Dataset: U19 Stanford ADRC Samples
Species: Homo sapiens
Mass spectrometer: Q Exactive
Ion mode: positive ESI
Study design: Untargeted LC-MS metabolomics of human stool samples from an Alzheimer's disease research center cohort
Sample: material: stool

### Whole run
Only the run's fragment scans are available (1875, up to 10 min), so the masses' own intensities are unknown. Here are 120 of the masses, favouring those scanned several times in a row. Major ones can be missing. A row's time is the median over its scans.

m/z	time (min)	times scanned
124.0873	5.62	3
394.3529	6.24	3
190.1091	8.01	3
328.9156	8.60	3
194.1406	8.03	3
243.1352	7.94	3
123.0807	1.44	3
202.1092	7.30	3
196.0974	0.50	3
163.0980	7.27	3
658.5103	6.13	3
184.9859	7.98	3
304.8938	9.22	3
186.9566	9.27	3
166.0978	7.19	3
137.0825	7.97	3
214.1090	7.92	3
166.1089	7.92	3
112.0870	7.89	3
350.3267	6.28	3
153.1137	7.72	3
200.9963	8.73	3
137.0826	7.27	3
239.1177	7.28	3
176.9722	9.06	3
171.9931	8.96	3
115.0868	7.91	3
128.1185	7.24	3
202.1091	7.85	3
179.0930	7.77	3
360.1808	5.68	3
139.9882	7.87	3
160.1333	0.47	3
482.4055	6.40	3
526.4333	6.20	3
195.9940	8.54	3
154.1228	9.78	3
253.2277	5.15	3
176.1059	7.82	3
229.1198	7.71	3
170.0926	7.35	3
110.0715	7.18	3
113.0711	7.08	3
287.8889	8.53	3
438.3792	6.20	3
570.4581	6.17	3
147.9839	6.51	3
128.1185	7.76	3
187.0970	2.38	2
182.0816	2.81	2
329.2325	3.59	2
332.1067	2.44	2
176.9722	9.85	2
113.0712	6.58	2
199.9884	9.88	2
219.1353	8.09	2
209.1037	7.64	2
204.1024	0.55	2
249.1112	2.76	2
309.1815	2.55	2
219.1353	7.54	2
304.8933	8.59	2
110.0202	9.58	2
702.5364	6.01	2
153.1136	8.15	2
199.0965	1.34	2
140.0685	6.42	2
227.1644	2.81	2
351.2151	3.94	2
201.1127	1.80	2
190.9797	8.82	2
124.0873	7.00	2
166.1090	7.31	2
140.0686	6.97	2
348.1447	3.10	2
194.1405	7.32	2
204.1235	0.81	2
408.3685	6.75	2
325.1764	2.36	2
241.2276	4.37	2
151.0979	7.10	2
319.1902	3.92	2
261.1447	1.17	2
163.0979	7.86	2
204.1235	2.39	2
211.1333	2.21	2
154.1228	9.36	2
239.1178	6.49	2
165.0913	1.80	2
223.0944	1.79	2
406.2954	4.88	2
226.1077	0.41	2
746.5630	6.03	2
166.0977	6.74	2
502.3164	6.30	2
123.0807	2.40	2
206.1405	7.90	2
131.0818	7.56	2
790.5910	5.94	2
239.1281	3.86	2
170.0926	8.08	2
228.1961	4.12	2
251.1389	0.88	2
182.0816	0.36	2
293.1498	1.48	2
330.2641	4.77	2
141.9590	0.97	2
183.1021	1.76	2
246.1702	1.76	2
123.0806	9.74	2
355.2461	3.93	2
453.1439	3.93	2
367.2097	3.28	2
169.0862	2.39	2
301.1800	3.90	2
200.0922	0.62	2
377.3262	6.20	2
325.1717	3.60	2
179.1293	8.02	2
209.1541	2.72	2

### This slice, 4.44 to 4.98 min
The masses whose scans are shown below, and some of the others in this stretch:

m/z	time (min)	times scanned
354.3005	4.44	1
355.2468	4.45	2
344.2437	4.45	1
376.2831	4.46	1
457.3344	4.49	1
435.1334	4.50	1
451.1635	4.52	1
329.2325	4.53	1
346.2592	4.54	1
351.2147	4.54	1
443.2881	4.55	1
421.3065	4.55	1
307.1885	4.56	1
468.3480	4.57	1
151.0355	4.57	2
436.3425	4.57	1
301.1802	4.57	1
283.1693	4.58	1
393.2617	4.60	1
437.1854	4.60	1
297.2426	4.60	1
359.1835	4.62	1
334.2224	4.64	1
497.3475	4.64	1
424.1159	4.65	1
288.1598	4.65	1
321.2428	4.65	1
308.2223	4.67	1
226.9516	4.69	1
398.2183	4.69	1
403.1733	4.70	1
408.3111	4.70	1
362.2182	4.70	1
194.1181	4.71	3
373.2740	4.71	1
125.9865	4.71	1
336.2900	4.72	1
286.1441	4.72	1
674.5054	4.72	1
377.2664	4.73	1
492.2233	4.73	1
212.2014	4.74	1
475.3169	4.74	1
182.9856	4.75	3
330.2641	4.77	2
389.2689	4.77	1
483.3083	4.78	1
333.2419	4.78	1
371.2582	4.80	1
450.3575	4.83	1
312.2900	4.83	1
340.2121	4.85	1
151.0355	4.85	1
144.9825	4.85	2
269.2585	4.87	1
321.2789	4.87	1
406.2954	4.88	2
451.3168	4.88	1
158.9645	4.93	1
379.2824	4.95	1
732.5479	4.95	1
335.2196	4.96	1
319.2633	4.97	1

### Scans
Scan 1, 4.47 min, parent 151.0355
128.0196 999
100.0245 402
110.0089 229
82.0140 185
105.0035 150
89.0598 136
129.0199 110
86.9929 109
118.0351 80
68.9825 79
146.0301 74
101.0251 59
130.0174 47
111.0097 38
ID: Probably not a sample metabolite as such: magnesium adduct ion, MgC5H7N2O2+. Estimated probability 0.79.

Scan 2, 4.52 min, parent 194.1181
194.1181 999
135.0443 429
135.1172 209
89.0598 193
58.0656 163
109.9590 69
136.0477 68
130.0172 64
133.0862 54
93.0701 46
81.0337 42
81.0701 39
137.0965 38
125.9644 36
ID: Tentative composition C11H16NO2+. Estimated probability 0.80.
Peak assignments: 58.0656 C3H8N+ | 81.0337 C5H5O+ | 81.0701 C6H9+ | 93.0701 C7H9+ | 135.0443 C8H7O2+ | 135.1172 C10H15+ | 137.0965 C9H13O+ | 194.1181 C11H16NO2+ (precursor)

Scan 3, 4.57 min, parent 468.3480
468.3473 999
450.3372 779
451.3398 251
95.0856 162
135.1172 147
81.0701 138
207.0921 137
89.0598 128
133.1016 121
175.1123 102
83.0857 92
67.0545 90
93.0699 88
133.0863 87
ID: Tentative composition C30H46NO3+. Estimated probability 0.87.
Peak assignments: 67.0545 C5H7+ | 81.0701 C6H9+ | 83.0857 C6H11+ | 93.0699 C7H9+ | 95.0856 C7H11+ | 133.1016 C10H13+ | 135.1172 C10H15+ | 175.1123 C12H15O+ | 450.3372 C30H44NO2+ | 468.3473 C30H46NO3+ (precursor)

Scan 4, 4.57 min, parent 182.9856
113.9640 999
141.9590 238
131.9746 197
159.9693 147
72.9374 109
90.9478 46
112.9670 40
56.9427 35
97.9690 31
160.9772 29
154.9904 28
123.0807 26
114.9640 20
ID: Likely inorganic or metal-containing ion. Estimated probability 0.80.

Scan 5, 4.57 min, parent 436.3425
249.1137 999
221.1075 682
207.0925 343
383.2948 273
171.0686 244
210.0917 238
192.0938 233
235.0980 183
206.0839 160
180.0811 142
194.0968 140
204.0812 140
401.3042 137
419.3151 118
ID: Tentative composition C26H46NO4+. This scan alone may not settle the call.

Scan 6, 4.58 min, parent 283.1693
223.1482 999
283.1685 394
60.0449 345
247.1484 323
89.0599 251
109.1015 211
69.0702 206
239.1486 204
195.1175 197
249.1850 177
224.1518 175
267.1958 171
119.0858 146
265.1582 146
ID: Tentative composition C19H23O2+. Estimated probability 0.87.
Peak assignments: 69.0702 C5H9+ | 109.1015 C8H13+ | 119.0858 C9H11+ | 195.1175 C15H15+ | 223.1482 C17H19+ | 247.1484 C19H19+ | 265.1582 C19H21O+ | 283.1685 C19H23O2+ (precursor)
Ranked candidates for C19H24O3 [M+H-H2O]+: 10% Testolactone, CC12CCC3C(CCC4=CC(=O)C=CC43C)C1CCC(=O)O2 | 4% C=CCCCCC(O)C=CCC#CC#CC=CCOC(C)=O | 86% not listed

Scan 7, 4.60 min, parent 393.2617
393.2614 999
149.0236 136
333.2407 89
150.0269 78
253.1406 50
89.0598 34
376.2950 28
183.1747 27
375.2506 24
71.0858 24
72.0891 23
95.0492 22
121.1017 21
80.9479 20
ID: Tentative composition C21H38NaO5+. Estimated probability 0.64.
Peak assignments: 71.0858 C5H11+ | 95.0492 C6H7O+ | 121.1017 C9H13+ | 183.1747 C12H23O+ | 253.1406 C12H22NaO4+ | 333.2407 C19H34NaO3+ | 375.2506 C21H36NaO4+ | 393.2614 C21H38NaO5+ (precursor)

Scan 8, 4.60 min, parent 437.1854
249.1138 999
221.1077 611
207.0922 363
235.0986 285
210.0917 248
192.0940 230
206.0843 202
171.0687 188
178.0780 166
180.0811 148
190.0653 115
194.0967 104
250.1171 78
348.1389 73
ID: C23H26ClN6O+; most likely C23H25ClN6O as [M+H]+. No structure assigned. Estimated probability 0.82.
Peak assignments: 171.0687 C8H12ClN2+ | 178.0780 C14H10+• | 180.0811 C13H10N+ | 190.0653 C14H8N+ | 192.0940 C15H12+• | 194.0967 C14H12N+ | 206.0843 C14H10N2+• | 207.0922 C14H11N2+ | 210.0917 C14H12NO+ | 221.1077 C15H13N2+ | 235.0986 C14H11N4+ | 249.1138 C15H13N4+
Ranked candidates for C23H25ClN6O [M+H]+: 20% CCCCc1nc(Cl)c(CO)n1Cc1ccc(-c2ccccc2-c2nnn(C)n2)cc1 | 15% CCCCc1nc(Cl)c(COC)n1Cc1ccc(-c2ccccc2-c2nn[nH]n2)cc1 | 65% not listed

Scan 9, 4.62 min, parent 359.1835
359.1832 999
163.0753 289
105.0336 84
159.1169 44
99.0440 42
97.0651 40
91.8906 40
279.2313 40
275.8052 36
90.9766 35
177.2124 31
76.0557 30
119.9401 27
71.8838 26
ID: Tentative composition C19H28NaO5+. This ion alone may not settle the call. Estimated probability 0.75.
Peak assignments: 97.0651 C6H9O+ | 99.0440 C5H7O2+ | 105.0336 C7H5O+ | 159.1169 C12H15+ | 163.0753 C10H11O2+ | 359.1832 C19H28NaO5+ (precursor)

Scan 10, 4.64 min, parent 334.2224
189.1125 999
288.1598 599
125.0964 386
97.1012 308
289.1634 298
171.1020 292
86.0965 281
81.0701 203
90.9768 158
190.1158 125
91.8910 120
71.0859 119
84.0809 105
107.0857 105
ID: Tentative composition C16H32NO6+. Estimated probability 0.79.
Peak assignments: 71.0859 C5H11+ | 81.0701 C6H9+ | 97.1012 C7H13+ | 107.0857 C8H11+ | 125.0964 C8H13O+ | 171.1020 C9H15O3+ | 189.1125 C9H17O4+

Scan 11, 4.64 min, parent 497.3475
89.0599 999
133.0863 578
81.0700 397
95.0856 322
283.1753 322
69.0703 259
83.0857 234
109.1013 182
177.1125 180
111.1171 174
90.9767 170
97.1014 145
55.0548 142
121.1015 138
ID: Ranked ion formulas (unconfirmed): C28H49O7+ 0.81. The first would be C28H48O7 as [M+H]+. Assuming C28H49O7+: fragment formulas: 283.1753 C12H27O7+, 121.1015 C9H13+, 111.1171 C8H15+, 109.1013 C8H13+, 97.1014 C7H13+, 95.0856 C7H11+, 83.0857 C6H11+, 81.0700 C6H9+, 69.0703 C5H9+, 55.0548 C4H7+.

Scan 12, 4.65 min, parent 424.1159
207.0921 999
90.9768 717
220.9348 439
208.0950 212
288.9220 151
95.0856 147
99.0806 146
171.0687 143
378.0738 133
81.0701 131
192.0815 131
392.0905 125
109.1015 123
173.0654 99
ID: Mass differences fit CH4O to 392.0905, C2H6O to 378.0738. By mass alone: 109.1015 C8H13+, 99.0806 C6H11O+, 95.0856 C7H11+, 81.0701 C6H9+.

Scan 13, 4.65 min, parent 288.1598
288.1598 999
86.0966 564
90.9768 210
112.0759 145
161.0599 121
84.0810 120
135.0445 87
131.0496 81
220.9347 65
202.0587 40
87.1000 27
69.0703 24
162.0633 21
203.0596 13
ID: Tentatively Piperanine, O=C(C=CCCc1ccc2c(c1)OCO2)N1CCCCC1 or a related isomer (C17H21NO3, [M+H]+). Estimated probability 0.61. Likely class: Benzodioxoles.
Peak assignments: 69.0703 C5H9+ | 84.0810 C5H10N+ | 86.0966 C5H12N+ | 112.0759 C6H10NO+ | 131.0496 C9H7O+ | 135.0445 C8H7O2+ | 161.0599 C10H9O2+ | 288.1598 C17H22NO3+ (precursor)

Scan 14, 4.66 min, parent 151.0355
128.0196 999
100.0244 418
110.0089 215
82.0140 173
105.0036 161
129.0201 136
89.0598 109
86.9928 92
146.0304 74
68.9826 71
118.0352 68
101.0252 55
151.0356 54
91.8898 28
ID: Probably not a sample metabolite as such: magnesium adduct ion, MgC5H7N2O2+. Estimated probability 0.79.

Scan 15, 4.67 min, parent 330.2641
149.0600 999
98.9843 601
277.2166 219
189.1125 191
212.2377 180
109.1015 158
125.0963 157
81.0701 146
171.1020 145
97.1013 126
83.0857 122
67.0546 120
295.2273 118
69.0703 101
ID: Tentative composition C18H36NO4+. Estimated probability 0.87.
Peak assignments: 67.0546 C5H7+ | 69.0703 C5H9+ | 81.0701 C6H9+ | 83.0857 C6H11+ | 97.1013 C7H13+ | 109.1015 C8H13+ | 125.0963 C8H13O+ | 149.0600 C9H9O2+ | 171.1020 C9H15O3+ | 189.1125 C9H17O4+ | 212.2377 C14H30N+ | 277.2166 C18H29O2+ | 295.2273 C18H31O3+

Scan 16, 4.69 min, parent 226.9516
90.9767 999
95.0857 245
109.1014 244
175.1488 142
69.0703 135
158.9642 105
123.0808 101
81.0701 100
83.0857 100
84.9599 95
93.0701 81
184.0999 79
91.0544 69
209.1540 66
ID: Likely salt cluster ion. Estimated probability 0.95.

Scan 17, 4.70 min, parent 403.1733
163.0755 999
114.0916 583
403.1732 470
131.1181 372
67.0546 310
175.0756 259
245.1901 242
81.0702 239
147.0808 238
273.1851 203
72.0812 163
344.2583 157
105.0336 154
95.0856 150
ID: Tentative composition C20H28NaO7+. This scan alone may not settle the call. Estimated probability 0.79.
Peak assignments: 67.0546 C5H7+ | 81.0702 C6H9+ | 95.0856 C7H11+ | 105.0336 C7H5O+ | 147.0808 C10H11O+ | 163.0755 C10H11O2+ | 175.0756 C11H11O2+ | 245.1901 C17H25O+ | 273.1851 C18H25O2+ | 403.1732 C20H28NaO7+ (precursor)

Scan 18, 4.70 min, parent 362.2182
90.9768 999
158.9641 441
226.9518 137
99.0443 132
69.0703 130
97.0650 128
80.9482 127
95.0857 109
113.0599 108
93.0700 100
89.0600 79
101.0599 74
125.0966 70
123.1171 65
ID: Tentative composition C17H32NO7+. This scan alone may not settle the call. Some main peaks are unassigned, so the spectrum may be mixed.

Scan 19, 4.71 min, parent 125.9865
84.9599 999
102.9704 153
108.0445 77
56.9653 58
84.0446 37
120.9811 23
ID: Probably not a sample metabolite as such: calcium adduct ion, CaC3H4NO2+. Estimated probability 0.65.

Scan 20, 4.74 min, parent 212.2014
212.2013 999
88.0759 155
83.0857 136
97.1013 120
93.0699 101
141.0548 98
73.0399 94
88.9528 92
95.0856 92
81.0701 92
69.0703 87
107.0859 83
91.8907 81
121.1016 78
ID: Tentative composition C13H26NO+. Estimated probability 0.81.
Peak assignments: 69.0703 C5H9+ | 81.0701 C6H9+ | 83.0857 C6H11+ | 88.0759 C4H10NO+ | 93.0699 C7H9+ | 95.0856 C7H11+ | 97.1013 C7H13+ | 107.0859 C8H11+ | 212.2013 C13H26NO+ (precursor)

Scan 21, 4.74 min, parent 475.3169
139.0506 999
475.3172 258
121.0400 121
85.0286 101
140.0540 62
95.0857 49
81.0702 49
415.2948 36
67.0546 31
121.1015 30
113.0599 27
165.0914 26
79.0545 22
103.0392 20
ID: Ranked ion formulas (unconfirmed): C27H43N2O5+ 0.72. Assuming C27H43N2O5+: fragment formulas: 139.0506 C6H7N2O2+, 121.0400 C6H5N2O+, 95.0857 C7H11+, 85.0286 C4H5O2+, 81.0702 C6H9+.

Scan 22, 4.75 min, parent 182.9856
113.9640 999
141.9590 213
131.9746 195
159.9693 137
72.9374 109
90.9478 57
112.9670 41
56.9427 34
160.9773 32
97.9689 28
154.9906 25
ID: Likely inorganic or metal-containing ion. Estimated probability 0.80.

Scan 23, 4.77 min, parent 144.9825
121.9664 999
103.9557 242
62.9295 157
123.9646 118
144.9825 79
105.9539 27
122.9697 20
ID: Likely inorganic or metal-containing ion. Estimated probability 0.80.

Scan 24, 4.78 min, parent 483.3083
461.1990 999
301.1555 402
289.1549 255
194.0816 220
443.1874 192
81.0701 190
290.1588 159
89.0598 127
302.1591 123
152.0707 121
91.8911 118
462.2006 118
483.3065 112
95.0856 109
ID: By mass alone: 152.0707 C8H10NO2+, 95.0856 C7H11+, 89.0598 C4H9O2+, 81.0701 C6H9+.

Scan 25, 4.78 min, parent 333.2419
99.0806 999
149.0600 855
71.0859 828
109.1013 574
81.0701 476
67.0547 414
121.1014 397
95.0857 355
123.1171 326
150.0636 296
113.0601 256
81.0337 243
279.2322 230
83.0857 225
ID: Tentative composition C21H33O3+. This scan alone may not settle the call. Estimated probability 0.83.
Peak assignments: 67.0547 C5H7+ | 71.0859 C5H11+ | 81.0337 C5H5O+ | 81.0701 C6H9+ | 83.0857 C6H11+ | 95.0857 C7H11+ | 99.0806 C6H11O+ | 109.1013 C8H13+ | 113.0601 C6H9O2+ | 121.1014 C9H13+ | 123.1171 C9H15+ | 149.0600 C9H9O2+ | 279.2322 C18H31O2+

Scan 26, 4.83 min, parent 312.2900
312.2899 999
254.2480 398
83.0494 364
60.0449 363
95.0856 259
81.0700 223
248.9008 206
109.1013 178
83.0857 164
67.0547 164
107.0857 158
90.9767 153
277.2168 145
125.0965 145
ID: Tentative composition C19H38NO2+. Estimated probability 0.77.
Peak assignments: 60.0449 C2H6NO+ | 67.0547 C5H7+ | 81.0700 C6H9+ | 83.0494 C5H7O+ | 83.0857 C6H11+ | 95.0856 C7H11+ | 107.0857 C8H11+ | 109.1013 C8H13+ | 125.0965 C8H13O+ | 254.2480 C16H32NO+ | 312.2899 C19H38NO2+ (precursor)

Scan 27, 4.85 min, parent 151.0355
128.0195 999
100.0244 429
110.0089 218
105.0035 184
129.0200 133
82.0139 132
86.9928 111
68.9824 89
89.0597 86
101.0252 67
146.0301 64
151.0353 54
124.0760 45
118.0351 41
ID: Probably not a sample metabolite as such: magnesium adduct ion, MgC5H7N2O2+. Estimated probability 0.79.

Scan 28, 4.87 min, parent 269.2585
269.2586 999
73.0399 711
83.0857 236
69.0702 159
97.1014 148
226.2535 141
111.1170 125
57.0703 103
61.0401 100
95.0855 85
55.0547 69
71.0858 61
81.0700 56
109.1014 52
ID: C16H33N2O+; most likely C16H32N2O as [M+H]+. No structure assigned. Estimated probability 0.78.
Peak assignments: 55.0547 C4H7+ | 57.0703 C4H9+ | 69.0702 C5H9+ | 71.0858 C5H11+ | 73.0399 C2H5N2O+ | 81.0700 C6H9+ | 83.0857 C6H11+ | 95.0855 C7H11+ | 97.1014 C7H13+ | 109.1014 C8H13+ | 111.1170 C8H15+ | 226.2535 C15H32N+ | 269.2586 C16H33N2O+ (precursor)

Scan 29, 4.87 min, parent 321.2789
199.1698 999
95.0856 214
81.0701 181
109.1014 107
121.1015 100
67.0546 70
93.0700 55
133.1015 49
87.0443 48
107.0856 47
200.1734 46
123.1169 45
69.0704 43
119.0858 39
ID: Tentative composition C21H37O2+. This scan alone may not settle the call. Estimated probability 0.89.
Peak assignments: 67.0546 C5H7+ | 69.0704 C5H9+ | 81.0701 C6H9+ | 87.0443 C4H7O2+ | 93.0700 C7H9+ | 95.0856 C7H11+ | 107.0856 C8H11+ | 109.1014 C8H13+ | 121.1015 C9H13+ | 123.1169 C9H15+ | 133.1015 C10H13+ | 199.1698 C12H23O2+
Ranked candidates for C21H36O2 [M+H]+: 9% pregnanediol, CC(O)C1CCC2C3CCC4CC(O)CCC4(C)C3CCC12C | 91% not listed

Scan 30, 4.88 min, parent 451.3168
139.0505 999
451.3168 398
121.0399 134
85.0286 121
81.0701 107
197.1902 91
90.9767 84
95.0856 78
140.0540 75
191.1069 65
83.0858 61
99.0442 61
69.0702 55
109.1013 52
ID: By mass alone: 139.0505 C6H7N2O2+, 109.1013 C8H13+, 99.0442 C5H7O2+, 95.0856 C7H11+, 85.0286 C4H5O2+, 83.0858 C6H11+, 81.0701 C6H9+, 69.0702 C5H9+.

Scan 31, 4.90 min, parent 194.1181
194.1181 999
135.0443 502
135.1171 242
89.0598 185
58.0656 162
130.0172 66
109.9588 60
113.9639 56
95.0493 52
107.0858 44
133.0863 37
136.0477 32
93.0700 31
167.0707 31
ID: Tentative composition C11H16NO2+. Estimated probability 0.80.
Peak assignments: 58.0656 C3H8N+ | 93.0700 C7H9+ | 95.0493 C6H7O+ | 107.0858 C8H11+ | 135.0443 C8H7O2+ | 135.1171 C10H15+ | 194.1181 C11H16NO2+ (precursor)

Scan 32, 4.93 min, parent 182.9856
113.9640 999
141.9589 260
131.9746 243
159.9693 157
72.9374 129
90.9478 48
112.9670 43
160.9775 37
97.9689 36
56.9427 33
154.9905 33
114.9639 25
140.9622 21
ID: Likely inorganic or metal-containing ion. Estimated probability 0.80.

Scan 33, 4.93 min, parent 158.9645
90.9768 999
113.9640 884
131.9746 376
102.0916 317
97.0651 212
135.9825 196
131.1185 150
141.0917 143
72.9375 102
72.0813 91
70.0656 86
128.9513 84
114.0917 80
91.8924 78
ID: Likely salt cluster ion. Estimated probability 0.80.

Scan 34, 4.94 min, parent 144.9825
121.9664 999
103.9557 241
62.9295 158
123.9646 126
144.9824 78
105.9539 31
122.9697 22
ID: Likely inorganic or metal-containing ion. Estimated probability 0.80.

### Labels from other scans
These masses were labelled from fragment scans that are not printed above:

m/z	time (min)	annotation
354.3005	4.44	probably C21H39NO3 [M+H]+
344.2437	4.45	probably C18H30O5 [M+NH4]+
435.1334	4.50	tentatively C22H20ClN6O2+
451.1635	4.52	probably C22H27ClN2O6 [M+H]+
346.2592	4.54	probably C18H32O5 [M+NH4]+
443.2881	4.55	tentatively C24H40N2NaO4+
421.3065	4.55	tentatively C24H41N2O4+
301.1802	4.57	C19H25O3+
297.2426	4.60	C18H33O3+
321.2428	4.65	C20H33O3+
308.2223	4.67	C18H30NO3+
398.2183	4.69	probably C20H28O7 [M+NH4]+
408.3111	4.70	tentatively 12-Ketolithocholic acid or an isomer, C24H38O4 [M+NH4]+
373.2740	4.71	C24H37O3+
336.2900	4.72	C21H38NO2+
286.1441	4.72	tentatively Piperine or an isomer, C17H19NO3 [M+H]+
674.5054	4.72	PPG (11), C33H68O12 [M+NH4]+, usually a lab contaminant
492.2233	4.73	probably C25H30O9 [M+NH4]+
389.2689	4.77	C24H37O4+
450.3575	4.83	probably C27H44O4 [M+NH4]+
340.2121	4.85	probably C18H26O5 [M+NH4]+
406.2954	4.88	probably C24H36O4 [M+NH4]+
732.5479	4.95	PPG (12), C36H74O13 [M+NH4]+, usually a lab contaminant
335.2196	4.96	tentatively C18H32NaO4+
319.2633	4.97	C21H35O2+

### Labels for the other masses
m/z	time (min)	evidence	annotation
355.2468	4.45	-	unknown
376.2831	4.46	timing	probably [M+Na]+ of the molecule that gives 354.3005 (C21H39NO3)
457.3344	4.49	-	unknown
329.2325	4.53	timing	probably [M+H]+ of the molecule that gives 346.2592 (C18H32O5)
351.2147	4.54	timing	probably [M+Na]+ of the molecule that gives 346.2592 (C18H32O5)
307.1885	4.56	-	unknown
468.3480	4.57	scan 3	tentatively C30H46NO3+
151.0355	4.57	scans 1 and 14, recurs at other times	probably a magnesium adduct ion (perhaps background, or a peak's tail)
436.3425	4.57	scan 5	tentatively C26H46NO4+
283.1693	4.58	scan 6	tentatively C19H23O2+
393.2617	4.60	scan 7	tentatively C21H38NaO5+
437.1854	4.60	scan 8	probably C23H25ClN6O [M+H]+
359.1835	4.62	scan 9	tentatively C19H28NaO5+
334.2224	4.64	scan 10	tentatively C16H32NO6+
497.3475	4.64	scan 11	unknown
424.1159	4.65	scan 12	unknown
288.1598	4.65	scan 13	tentatively Piperanine or an isomer, C17H21NO3 [M+H]+
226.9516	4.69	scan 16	probably a salt cluster ion
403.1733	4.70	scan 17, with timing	probably [M+Na]+ of the molecule that gives 398.2183 (C20H28O7)
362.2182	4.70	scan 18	tentatively C17H32NO7+ (the spectrum may be mixed)
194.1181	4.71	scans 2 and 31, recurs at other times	tentatively C11H16NO2+ (perhaps background, or a peak's tail)
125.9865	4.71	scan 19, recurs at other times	probably a calcium adduct ion (perhaps background, or a peak's tail)
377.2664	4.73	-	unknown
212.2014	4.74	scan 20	tentatively C13H26NO+
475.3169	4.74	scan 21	unknown
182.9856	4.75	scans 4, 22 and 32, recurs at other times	probably an inorganic or metal-containing ion (perhaps background, or a peak's tail)
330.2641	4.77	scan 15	tentatively C18H36NO4+
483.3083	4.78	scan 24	unknown
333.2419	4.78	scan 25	tentatively C21H33O3+
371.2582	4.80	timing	probably [M+H-H2O]+ of the molecule that gives 406.2954 (C24H36O4)
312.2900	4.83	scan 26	tentatively C19H38NO2+
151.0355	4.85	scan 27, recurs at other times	probably a magnesium adduct ion (perhaps background, or a peak's tail)
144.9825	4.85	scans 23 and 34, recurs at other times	probably an inorganic or metal-containing ion (perhaps background, or a peak's tail)
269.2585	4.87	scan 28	probably C16H32N2O [M+H]+
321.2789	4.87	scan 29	tentatively C21H37O2+
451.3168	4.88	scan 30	unknown
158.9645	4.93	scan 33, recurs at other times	probably a salt cluster ion (perhaps background, or a peak's tail)
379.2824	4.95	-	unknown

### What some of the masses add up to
- At 4.44 min, 2 masses probably come from one molecule, C21H39NO3: 354.3005 [M+H]+ and 376.2831 [M+Na]+.
- At 4.54 min, 3 masses probably come from one molecule, C18H32O5: 346.2592 [M+NH4]+, 329.2325 [M+H]+ and 351.2147 [M+Na]+.
- At 4.69 min, 2 masses probably come from one molecule, C20H28O7: 398.2183 [M+NH4]+ and 403.1733 [M+Na]+.
- At 4.88 min, 2 masses probably come from one molecule, C24H36O4: 406.2954 [M+NH4]+ and 371.2582 [M+H-H2O]+.